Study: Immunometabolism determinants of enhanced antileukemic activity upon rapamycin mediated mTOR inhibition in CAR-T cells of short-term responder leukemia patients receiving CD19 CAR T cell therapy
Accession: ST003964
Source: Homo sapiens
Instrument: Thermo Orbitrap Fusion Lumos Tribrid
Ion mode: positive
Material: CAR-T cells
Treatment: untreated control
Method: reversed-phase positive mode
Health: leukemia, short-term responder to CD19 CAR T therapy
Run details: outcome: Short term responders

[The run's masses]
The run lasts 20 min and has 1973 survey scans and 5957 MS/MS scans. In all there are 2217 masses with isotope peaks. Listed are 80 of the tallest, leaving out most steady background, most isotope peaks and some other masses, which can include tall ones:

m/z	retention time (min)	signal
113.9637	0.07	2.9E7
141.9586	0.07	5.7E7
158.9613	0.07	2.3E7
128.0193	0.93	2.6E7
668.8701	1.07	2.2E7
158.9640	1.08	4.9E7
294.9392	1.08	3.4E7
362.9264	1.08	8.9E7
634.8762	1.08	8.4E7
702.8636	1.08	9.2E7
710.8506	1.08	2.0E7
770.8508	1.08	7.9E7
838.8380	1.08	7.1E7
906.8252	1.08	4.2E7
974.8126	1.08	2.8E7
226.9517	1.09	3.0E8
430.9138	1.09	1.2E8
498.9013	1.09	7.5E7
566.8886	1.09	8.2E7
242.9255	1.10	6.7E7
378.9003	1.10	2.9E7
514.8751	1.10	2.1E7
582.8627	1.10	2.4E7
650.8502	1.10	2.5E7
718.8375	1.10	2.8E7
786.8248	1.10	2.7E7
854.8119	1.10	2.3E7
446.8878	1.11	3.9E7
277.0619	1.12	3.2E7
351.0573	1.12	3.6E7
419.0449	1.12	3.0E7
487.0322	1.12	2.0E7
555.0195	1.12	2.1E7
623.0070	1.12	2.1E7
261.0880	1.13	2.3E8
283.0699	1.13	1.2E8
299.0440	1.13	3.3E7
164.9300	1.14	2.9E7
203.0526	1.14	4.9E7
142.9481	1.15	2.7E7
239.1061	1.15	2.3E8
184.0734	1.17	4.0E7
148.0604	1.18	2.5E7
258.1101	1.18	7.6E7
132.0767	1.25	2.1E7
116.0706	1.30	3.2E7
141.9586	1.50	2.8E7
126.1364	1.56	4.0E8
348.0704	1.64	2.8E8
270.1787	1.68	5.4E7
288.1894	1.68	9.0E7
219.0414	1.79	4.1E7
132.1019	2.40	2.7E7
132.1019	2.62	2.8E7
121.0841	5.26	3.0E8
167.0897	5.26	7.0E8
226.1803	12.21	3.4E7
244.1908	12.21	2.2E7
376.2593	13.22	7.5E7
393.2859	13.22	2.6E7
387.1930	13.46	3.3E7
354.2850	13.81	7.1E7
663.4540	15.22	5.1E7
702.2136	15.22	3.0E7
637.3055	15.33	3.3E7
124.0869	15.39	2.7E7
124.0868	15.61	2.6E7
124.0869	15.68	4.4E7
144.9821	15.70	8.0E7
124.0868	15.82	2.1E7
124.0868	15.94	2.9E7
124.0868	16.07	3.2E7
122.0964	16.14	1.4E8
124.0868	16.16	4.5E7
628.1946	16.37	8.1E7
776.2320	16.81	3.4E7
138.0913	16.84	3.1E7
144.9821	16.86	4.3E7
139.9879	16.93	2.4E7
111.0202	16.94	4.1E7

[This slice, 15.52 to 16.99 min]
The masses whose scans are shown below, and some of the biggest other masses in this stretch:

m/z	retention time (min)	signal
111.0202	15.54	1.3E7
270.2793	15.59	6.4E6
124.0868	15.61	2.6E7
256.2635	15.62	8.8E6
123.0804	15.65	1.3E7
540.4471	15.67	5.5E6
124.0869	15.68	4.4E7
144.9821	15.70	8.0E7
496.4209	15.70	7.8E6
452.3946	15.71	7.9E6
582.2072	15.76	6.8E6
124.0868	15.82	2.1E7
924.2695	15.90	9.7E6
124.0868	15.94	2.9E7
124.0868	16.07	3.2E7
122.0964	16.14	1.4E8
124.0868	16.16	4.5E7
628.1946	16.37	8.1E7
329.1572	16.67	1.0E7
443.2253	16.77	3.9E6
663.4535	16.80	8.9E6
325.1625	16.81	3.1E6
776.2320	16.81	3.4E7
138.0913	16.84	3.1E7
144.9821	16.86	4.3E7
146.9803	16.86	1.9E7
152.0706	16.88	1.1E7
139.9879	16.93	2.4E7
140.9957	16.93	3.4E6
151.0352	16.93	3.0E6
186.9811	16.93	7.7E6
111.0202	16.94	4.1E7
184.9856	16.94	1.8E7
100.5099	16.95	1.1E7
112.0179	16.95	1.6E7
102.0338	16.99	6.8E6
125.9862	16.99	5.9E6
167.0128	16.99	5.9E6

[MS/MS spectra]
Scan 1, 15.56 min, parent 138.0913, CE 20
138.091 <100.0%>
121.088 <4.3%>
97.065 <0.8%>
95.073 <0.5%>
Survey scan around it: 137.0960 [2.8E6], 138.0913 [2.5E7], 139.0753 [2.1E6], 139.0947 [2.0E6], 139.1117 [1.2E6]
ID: C8H12NO+; most likely C8H11NO as [M+H]+. No structure assigned. (p = 0.87).
Fragment ions: 138.091 C8H12NO+ (precursor); 121.088 C8H11N+•; 97.065 C6H9O+ (C2H3N lost)

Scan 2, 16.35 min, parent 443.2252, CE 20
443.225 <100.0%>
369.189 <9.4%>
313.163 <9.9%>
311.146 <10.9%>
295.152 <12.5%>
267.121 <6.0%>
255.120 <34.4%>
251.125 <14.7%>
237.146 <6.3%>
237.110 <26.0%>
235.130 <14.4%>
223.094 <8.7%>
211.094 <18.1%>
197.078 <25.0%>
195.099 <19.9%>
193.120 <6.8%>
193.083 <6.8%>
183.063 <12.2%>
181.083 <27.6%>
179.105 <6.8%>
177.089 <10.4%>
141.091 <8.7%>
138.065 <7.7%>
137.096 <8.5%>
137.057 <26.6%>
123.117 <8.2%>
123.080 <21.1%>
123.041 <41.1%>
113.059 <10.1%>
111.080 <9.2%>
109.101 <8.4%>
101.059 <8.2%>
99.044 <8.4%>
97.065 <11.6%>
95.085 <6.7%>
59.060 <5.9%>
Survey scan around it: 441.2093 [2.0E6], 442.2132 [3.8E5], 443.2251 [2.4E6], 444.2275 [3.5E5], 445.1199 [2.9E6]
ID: C20H36NaO9+; most likely C20H36O9 as [M+Na]+. No structure assigned. (p = 0.73).
Fragment ions: 443.225 C20H36NaO9+ (precursor); 369.189 C17H30NaO7+ (C3H6O2 lost); 311.146 C14H24NaO6+; 295.152 C14H24NaO5+; 267.121 C12H20NaO5+; 255.120 C11H20NaO5+; 251.125 C12H20NaO4+; 237.146 C12H22NaO3+; 237.110 C11H18NaO4+; 235.130 C12H20NaO3+; 223.094 C10H16NaO4+; 211.094 C9H16NaO4+; 197.078 C8H14NaO4+; 195.099 C9H16NaO3+; 193.120 C10H18NaO2+; 193.083 C9H14NaO3+; 183.063 C7H12NaO4+; 181.083 C8H14NaO3+; 177.089 C9H14NaO2+; 141.091 C8H13O2+; 137.096 C9H13O+; 137.057 C6H10NaO2+; 123.117 C9H15+; 123.080 C8H11O+; 123.041 C5H8NaO2+; 113.059 C6H9O2+; 111.080 C7H11O+; 109.101 C8H13+; 101.059 C5H9O2+; 99.044 C5H7O2+; 97.065 C6H9O+; 95.085 C7H11+

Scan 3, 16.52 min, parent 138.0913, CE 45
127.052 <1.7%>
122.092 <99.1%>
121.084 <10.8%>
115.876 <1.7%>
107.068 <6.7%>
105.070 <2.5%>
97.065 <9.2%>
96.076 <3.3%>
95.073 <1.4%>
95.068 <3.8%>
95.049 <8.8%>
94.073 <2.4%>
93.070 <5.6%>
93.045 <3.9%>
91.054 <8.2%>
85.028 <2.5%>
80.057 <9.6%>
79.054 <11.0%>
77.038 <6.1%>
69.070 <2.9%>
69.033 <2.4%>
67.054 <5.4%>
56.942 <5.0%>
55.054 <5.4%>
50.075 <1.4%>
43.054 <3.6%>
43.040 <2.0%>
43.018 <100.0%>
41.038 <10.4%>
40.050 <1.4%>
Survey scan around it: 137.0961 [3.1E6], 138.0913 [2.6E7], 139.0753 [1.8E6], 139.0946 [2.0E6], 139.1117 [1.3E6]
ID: Composition C8H12NO+; not identified further. (p = 0.99).
Fragment ions: 97.065 C6H9O+ (C2H3N lost); 95.049 C6H7O+ (C2H5N lost); 93.070 C7H9+ (CH3NO lost); 91.054 C7H7+ (CH5NO lost); 79.054 C6H7+ (C2H5NO lost); 77.038 C6H5+ (C2H7NO lost); 67.054 C5H7+ (C3H5NO lost); 55.054 C4H7+ (C4H5NO lost); 43.018 C2H3O+ (C6H9N lost); 41.038 C3H5+ (C5H7NO lost)

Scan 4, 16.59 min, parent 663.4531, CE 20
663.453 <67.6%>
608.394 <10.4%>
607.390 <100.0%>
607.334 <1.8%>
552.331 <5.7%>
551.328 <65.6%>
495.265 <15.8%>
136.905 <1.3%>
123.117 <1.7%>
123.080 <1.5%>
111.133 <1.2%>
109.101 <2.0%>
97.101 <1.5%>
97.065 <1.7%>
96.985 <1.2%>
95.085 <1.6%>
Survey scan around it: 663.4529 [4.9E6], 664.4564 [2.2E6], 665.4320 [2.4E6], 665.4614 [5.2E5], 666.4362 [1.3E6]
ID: [M+H]+ of C42H63O4P, probably Tris(2,4-di-tert-butylphenyl)phosphate, CC(C)(C)c1ccc(OP(=O)(Oc2ccc(C(C)(C)C)cc2C(C)(C)C)Oc2ccc(C(C)(C)C)cc2C(C)(C)C)c(C(C)(C)C)c1. (p = 0.77). Class: Organic phosphoric acids and derivatives.
Structure candidates for C42H63O4P [M+H]+, most likely first: Tris(2,4-di-tert-butylphenyl)phosphate, CC(C)(C)c1ccc(OP(=O)(Oc2ccc(C(C)(C)C)cc2C(C)(C)C)Oc2ccc(C(C)(C)C)cc2C(C)(C)C)c(C(C)(C)C)c1: 77%; other: 23%
Fragment ions: 663.453 C42H64O4P+ (precursor); 607.390 C38H56O4P+ (C4H8 lost); 551.328 C34H48O4P+; 495.265 C30H40O4P+

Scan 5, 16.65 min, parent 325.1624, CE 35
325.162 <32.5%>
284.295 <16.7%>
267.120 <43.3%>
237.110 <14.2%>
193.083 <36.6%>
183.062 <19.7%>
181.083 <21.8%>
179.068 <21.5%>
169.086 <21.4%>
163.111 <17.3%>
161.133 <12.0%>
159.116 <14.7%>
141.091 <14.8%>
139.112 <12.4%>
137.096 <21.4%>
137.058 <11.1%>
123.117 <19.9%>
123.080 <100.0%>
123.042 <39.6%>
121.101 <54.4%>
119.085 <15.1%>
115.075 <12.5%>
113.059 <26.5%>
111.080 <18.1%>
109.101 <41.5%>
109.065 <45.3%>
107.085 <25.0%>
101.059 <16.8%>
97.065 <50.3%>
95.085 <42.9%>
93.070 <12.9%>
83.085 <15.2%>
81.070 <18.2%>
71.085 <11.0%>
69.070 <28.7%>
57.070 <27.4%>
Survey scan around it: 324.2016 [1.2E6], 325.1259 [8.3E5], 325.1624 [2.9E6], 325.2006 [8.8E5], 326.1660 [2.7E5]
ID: Best ion formula, uncertain: C15H26NaO6+. This spectrum alone may not be enough to confirm it. (p = 0.63).
Fragment ions: 325.162 C15H26NaO6+ (precursor); 267.120 C12H20NaO5+ (C3H6O lost); 237.110 C11H18NaO4+ (C4H8O2 lost); 193.083 C9H14NaO3+; 183.062 C7H12NaO4+; 181.083 C8H14NaO3+; 179.068 C8H12NaO3+; 169.086 C9H13O3+; 163.111 C11H15O+; 161.133 C12H17+; 159.116 C12H15+; 141.091 C8H13O2+; 139.112 C9H15O+; 137.096 C9H13O+; 137.058 C6H10NaO2+; 123.117 C9H15+; 123.080 C8H11O+; 123.042 C5H8NaO2+; 121.101 C9H13+; 119.085 C9H11+; 115.075 C6H11O2+; 113.059 C6H9O2+; 111.080 C7H11O+; 109.101 C8H13+; 109.065 C7H9O+; 107.085 C8H11+; 101.059 C5H9O2+; 97.065 C6H9O+; 95.085 C7H11+; 93.070 C7H9+; 83.085 C6H11+; 81.070 C6H9+; 71.085 C5H11+; 69.070 C5H9+; 57.070 C4H9+

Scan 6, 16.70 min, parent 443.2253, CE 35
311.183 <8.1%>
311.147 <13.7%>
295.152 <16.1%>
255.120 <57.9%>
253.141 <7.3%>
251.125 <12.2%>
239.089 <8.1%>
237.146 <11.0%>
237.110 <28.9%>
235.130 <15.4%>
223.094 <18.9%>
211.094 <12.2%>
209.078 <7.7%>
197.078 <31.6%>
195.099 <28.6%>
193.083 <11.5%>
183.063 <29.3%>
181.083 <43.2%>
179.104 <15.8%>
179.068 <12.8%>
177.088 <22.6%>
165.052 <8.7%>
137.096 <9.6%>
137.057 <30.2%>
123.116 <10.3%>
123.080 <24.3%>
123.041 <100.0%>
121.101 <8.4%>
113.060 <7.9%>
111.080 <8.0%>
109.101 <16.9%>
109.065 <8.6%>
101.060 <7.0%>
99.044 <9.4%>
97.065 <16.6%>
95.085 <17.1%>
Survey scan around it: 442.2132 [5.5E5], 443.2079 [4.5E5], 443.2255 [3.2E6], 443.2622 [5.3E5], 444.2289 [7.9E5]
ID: Best ion formula, uncertain: C20H36NaO9+. This scan alone may not settle the call. (p = 0.72).
Fragment ions: 311.183 C15H28NaO5+; 311.147 C14H24NaO6+; 295.152 C14H24NaO5+; 255.120 C11H20NaO5+; 253.141 C12H22NaO4+; 251.125 C12H20NaO4+; 239.089 C10H16NaO5+; 237.146 C12H22NaO3+; 237.110 C11H18NaO4+; 235.130 C12H20NaO3+; 223.094 C10H16NaO4+; 211.094 C9H16NaO4+; 209.078 C9H14NaO4+; 197.078 C8H14NaO4+; 195.099 C9H16NaO3+; 193.083 C9H14NaO3+; 183.063 C7H12NaO4+; 181.083 C8H14NaO3+; 179.104 C9H16NaO2+; 179.068 C8H12NaO3+; 177.088 C9H14NaO2+; 165.052 C7H10NaO3+; 137.096 C9H13O+; 137.057 C6H10NaO2+; 123.116 C9H15+; 123.080 C8H11O+; 123.041 C5H8NaO2+; 121.101 C9H13+; 113.060 C6H9O2+; 111.080 C7H11O+; 109.101 C8H13+; 109.065 C7H9O+; 101.060 C5H9O2+; 99.044 C5H7O2+; 97.065 C6H9O+; 95.085 C7H11+

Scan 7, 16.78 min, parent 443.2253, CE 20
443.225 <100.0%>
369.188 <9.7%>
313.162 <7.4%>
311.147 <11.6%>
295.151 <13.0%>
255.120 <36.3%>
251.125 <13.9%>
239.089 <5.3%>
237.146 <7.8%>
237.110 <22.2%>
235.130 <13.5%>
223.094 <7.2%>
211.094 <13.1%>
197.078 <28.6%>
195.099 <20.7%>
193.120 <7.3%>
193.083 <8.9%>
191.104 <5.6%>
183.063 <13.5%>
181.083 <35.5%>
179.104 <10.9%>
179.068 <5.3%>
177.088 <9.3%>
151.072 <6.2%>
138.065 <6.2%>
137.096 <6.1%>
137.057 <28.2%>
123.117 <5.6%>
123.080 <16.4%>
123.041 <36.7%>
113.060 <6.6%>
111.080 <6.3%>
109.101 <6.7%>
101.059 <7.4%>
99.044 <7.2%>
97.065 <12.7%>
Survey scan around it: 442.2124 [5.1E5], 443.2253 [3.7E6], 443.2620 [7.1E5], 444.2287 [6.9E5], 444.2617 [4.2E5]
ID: C20H36NaO9+; most likely C20H36O9 as [M+Na]+. No structure assigned. (p = 0.72).
Fragment ions: 443.225 C20H36NaO9+ (precursor); 369.188 C17H30NaO7+ (C3H6O2 lost); 313.162 C14H26NaO6+; 295.151 C14H24NaO5+; 255.120 C11H20NaO5+; 251.125 C12H20NaO4+; 239.089 C10H16NaO5+; 237.146 C12H22NaO3+; 237.110 C11H18NaO4+; 235.130 C12H20NaO3+; 223.094 C10H16NaO4+; 211.094 C9H16NaO4+; 197.078 C8H14NaO4+; 195.099 C9H16NaO3+; 193.120 C10H18NaO2+; 193.083 C9H14NaO3+; 191.104 C10H16NaO2+; 183.063 C7H12NaO4+; 181.083 C8H14NaO3+; 179.104 C9H16NaO2+; 179.068 C8H12NaO3+; 177.088 C9H14NaO2+; 151.072 C7H12NaO2+; 137.096 C9H13O+; 137.057 C6H10NaO2+; 123.117 C9H15+; 123.080 C8H11O+; 123.041 C5H8NaO2+; 113.060 C6H9O2+; 111.080 C7H11O+; 109.101 C8H13+; 101.059 C5H9O2+; 99.044 C5H7O2+; 97.065 C6H9O+

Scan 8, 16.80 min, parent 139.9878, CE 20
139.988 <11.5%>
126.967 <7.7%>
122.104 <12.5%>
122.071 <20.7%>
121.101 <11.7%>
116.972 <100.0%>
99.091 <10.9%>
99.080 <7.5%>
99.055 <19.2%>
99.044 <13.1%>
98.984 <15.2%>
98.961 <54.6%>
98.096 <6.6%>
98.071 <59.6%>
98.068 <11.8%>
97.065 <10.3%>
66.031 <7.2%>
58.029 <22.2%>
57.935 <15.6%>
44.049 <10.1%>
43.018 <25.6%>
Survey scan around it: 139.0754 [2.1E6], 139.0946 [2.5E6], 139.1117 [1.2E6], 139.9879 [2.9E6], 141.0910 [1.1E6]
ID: Reads as inorganic or metal-containing ion. (p = 0.80)

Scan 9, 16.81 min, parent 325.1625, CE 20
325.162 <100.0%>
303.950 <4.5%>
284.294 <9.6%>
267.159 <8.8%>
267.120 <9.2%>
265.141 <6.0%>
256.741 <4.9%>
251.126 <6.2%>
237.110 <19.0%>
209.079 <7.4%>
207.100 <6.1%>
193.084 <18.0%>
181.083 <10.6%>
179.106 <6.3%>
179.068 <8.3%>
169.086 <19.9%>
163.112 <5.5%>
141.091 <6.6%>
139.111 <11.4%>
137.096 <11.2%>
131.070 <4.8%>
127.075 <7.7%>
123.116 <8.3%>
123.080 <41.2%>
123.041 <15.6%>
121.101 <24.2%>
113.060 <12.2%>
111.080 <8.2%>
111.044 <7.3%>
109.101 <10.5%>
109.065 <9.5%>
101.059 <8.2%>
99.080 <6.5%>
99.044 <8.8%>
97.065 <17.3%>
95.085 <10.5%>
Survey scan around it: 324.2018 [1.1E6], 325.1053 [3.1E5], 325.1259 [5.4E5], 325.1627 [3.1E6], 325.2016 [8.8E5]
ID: Best ion formula, uncertain: C15H26NaO6+. This spectrum alone may not be enough to confirm it. (p = 0.69).
Fragment ions: 325.162 C15H26NaO6+ (precursor); 267.159 C15H23O4+; 267.120 C12H20NaO5+ (C3H6O lost); 265.141 C13H22NaO4+ (C2H4O2 lost); 251.126 C12H20NaO4+ (C3H6O2 lost); 237.110 C11H18NaO4+ (C4H8O2 lost); 209.079 C9H14NaO4+; 193.084 C9H14NaO3+; 181.083 C8H14NaO3+; 179.106 C11H15O2+; 179.068 C8H12NaO3+; 169.086 C9H13O3+; 163.112 C11H15O+; 141.091 C8H13O2+; 139.111 C9H15O+; 137.096 C9H13O+; 131.070 C6H11O3+; 127.075 C7H11O2+; 123.116 C9H15+; 123.080 C8H11O+; 123.041 C5H8NaO2+; 121.101 C9H13+; 113.060 C6H9O2+; 111.080 C7H11O+; 111.044 C6H7O2+; 109.101 C8H13+; 109.065 C7H9O+; 101.059 C5H9O2+; 99.080 C6H11O+; 99.044 C5H7O2+; 97.065 C6H9O+; 95.085 C7H11+

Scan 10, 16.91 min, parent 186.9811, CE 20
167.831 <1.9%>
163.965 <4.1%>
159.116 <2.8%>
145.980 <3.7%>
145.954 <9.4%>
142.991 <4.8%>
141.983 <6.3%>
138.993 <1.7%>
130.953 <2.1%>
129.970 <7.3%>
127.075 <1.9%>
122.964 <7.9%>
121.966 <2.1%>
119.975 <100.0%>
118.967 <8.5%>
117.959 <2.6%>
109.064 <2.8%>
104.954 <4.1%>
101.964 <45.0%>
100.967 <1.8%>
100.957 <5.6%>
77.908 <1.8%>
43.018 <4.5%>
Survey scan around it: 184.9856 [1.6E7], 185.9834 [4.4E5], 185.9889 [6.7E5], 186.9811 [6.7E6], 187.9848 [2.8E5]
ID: Reads as inorganic or metal-containing ion. (p = 0.80)

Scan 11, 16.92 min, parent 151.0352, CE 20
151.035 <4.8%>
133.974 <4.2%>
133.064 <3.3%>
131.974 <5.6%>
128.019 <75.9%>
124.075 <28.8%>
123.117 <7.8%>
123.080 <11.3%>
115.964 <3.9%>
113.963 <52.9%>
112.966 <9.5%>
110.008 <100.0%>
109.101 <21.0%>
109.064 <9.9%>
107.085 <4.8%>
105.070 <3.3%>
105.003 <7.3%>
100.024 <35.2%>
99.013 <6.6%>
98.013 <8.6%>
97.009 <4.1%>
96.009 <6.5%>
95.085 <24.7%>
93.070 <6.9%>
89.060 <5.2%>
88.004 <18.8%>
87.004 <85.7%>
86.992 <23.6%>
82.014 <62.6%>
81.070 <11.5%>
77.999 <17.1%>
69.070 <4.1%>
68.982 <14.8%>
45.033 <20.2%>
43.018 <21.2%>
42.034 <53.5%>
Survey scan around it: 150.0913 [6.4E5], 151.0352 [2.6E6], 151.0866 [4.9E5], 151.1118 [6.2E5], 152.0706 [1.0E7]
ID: Likely magnesium adduct ion: MgC5H7N2O2+. This scan alone may not settle the call. (p = 0.78)

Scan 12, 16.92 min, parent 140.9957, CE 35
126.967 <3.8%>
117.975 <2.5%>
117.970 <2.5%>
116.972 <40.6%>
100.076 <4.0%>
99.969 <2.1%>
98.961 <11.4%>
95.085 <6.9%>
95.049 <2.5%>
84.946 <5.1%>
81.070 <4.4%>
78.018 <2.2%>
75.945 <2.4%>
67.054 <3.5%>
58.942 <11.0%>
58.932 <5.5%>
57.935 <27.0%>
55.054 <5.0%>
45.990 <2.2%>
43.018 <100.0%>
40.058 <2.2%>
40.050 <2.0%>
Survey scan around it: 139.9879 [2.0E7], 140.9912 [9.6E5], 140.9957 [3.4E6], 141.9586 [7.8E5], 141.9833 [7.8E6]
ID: Neutral losses: H3PO4 to 43.018. Low-mass fragments fit 43.018 C2H3O+. No formula scored well. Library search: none.

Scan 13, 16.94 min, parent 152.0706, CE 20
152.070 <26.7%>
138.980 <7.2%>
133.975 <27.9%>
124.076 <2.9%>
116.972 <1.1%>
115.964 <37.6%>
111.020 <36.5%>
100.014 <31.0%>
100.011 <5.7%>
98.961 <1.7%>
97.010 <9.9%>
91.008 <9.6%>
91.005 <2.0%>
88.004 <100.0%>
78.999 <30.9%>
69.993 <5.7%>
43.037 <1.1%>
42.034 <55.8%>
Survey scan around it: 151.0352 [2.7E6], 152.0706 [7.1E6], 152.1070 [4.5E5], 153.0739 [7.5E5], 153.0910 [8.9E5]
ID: Best ion formula, uncertain: C8H10NO2+. This scan alone may not settle the call. Much of the strong signal is not assigned to this ion.

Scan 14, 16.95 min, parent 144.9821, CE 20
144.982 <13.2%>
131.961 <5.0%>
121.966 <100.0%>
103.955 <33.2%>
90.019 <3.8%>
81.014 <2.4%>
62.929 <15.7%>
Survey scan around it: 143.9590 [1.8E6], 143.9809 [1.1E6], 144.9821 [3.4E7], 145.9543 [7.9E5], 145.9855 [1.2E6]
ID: Reads as inorganic or metal-containing ion. (p = 0.80)

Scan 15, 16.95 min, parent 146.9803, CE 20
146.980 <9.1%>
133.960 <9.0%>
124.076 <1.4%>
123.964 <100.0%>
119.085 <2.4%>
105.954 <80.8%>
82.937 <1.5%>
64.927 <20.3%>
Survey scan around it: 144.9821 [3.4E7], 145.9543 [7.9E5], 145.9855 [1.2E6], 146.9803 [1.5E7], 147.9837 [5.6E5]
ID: Reads as inorganic or metal-containing ion. (p = 0.80)

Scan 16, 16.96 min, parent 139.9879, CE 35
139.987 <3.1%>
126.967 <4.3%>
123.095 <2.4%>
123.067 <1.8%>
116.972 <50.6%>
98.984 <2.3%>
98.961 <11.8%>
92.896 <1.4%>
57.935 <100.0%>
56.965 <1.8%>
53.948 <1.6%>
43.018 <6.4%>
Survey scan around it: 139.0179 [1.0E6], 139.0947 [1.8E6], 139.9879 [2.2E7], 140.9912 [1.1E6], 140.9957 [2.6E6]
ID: Reads as inorganic or metal-containing ion. (p = 0.80)

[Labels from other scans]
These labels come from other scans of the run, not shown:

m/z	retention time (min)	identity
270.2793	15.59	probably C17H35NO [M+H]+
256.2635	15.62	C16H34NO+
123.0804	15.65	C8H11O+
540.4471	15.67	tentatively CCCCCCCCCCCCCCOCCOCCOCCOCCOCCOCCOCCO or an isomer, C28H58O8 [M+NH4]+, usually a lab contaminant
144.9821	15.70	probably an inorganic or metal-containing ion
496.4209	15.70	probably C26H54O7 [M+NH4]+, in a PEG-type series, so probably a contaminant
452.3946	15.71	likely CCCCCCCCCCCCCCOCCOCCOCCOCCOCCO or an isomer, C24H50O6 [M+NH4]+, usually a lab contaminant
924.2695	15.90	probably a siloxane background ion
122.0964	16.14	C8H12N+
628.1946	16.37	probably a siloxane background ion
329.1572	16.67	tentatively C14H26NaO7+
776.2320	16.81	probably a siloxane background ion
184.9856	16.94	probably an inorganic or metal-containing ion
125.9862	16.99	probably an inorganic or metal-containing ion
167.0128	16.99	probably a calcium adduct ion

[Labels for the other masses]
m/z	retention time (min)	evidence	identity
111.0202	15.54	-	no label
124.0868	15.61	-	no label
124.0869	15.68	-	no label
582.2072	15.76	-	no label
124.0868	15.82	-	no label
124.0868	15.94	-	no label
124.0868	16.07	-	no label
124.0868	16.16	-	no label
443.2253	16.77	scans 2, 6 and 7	probably C20H36O9 [M+Na]+, in a PEG-type series, so probably a contaminant
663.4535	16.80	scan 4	likely Tris(2,4-di-tert-butylphenyl)phosphate, C42H63O4P [M+H]+, usually a lab contaminant
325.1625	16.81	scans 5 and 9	tentatively C15H26NaO6+
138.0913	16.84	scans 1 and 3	probably C8H11NO [M+H]+
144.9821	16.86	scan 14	probably an inorganic or metal-containing ion
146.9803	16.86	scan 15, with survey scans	probably an isotope peak of 144.9821
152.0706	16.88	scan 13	tentatively C8H10NO2+ (the spectrum may be mixed)
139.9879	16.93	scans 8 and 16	probably an inorganic or metal-containing ion
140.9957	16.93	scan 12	no label
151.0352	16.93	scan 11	probably a magnesium adduct ion
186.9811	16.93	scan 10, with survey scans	probably an isotope peak of 184.9856
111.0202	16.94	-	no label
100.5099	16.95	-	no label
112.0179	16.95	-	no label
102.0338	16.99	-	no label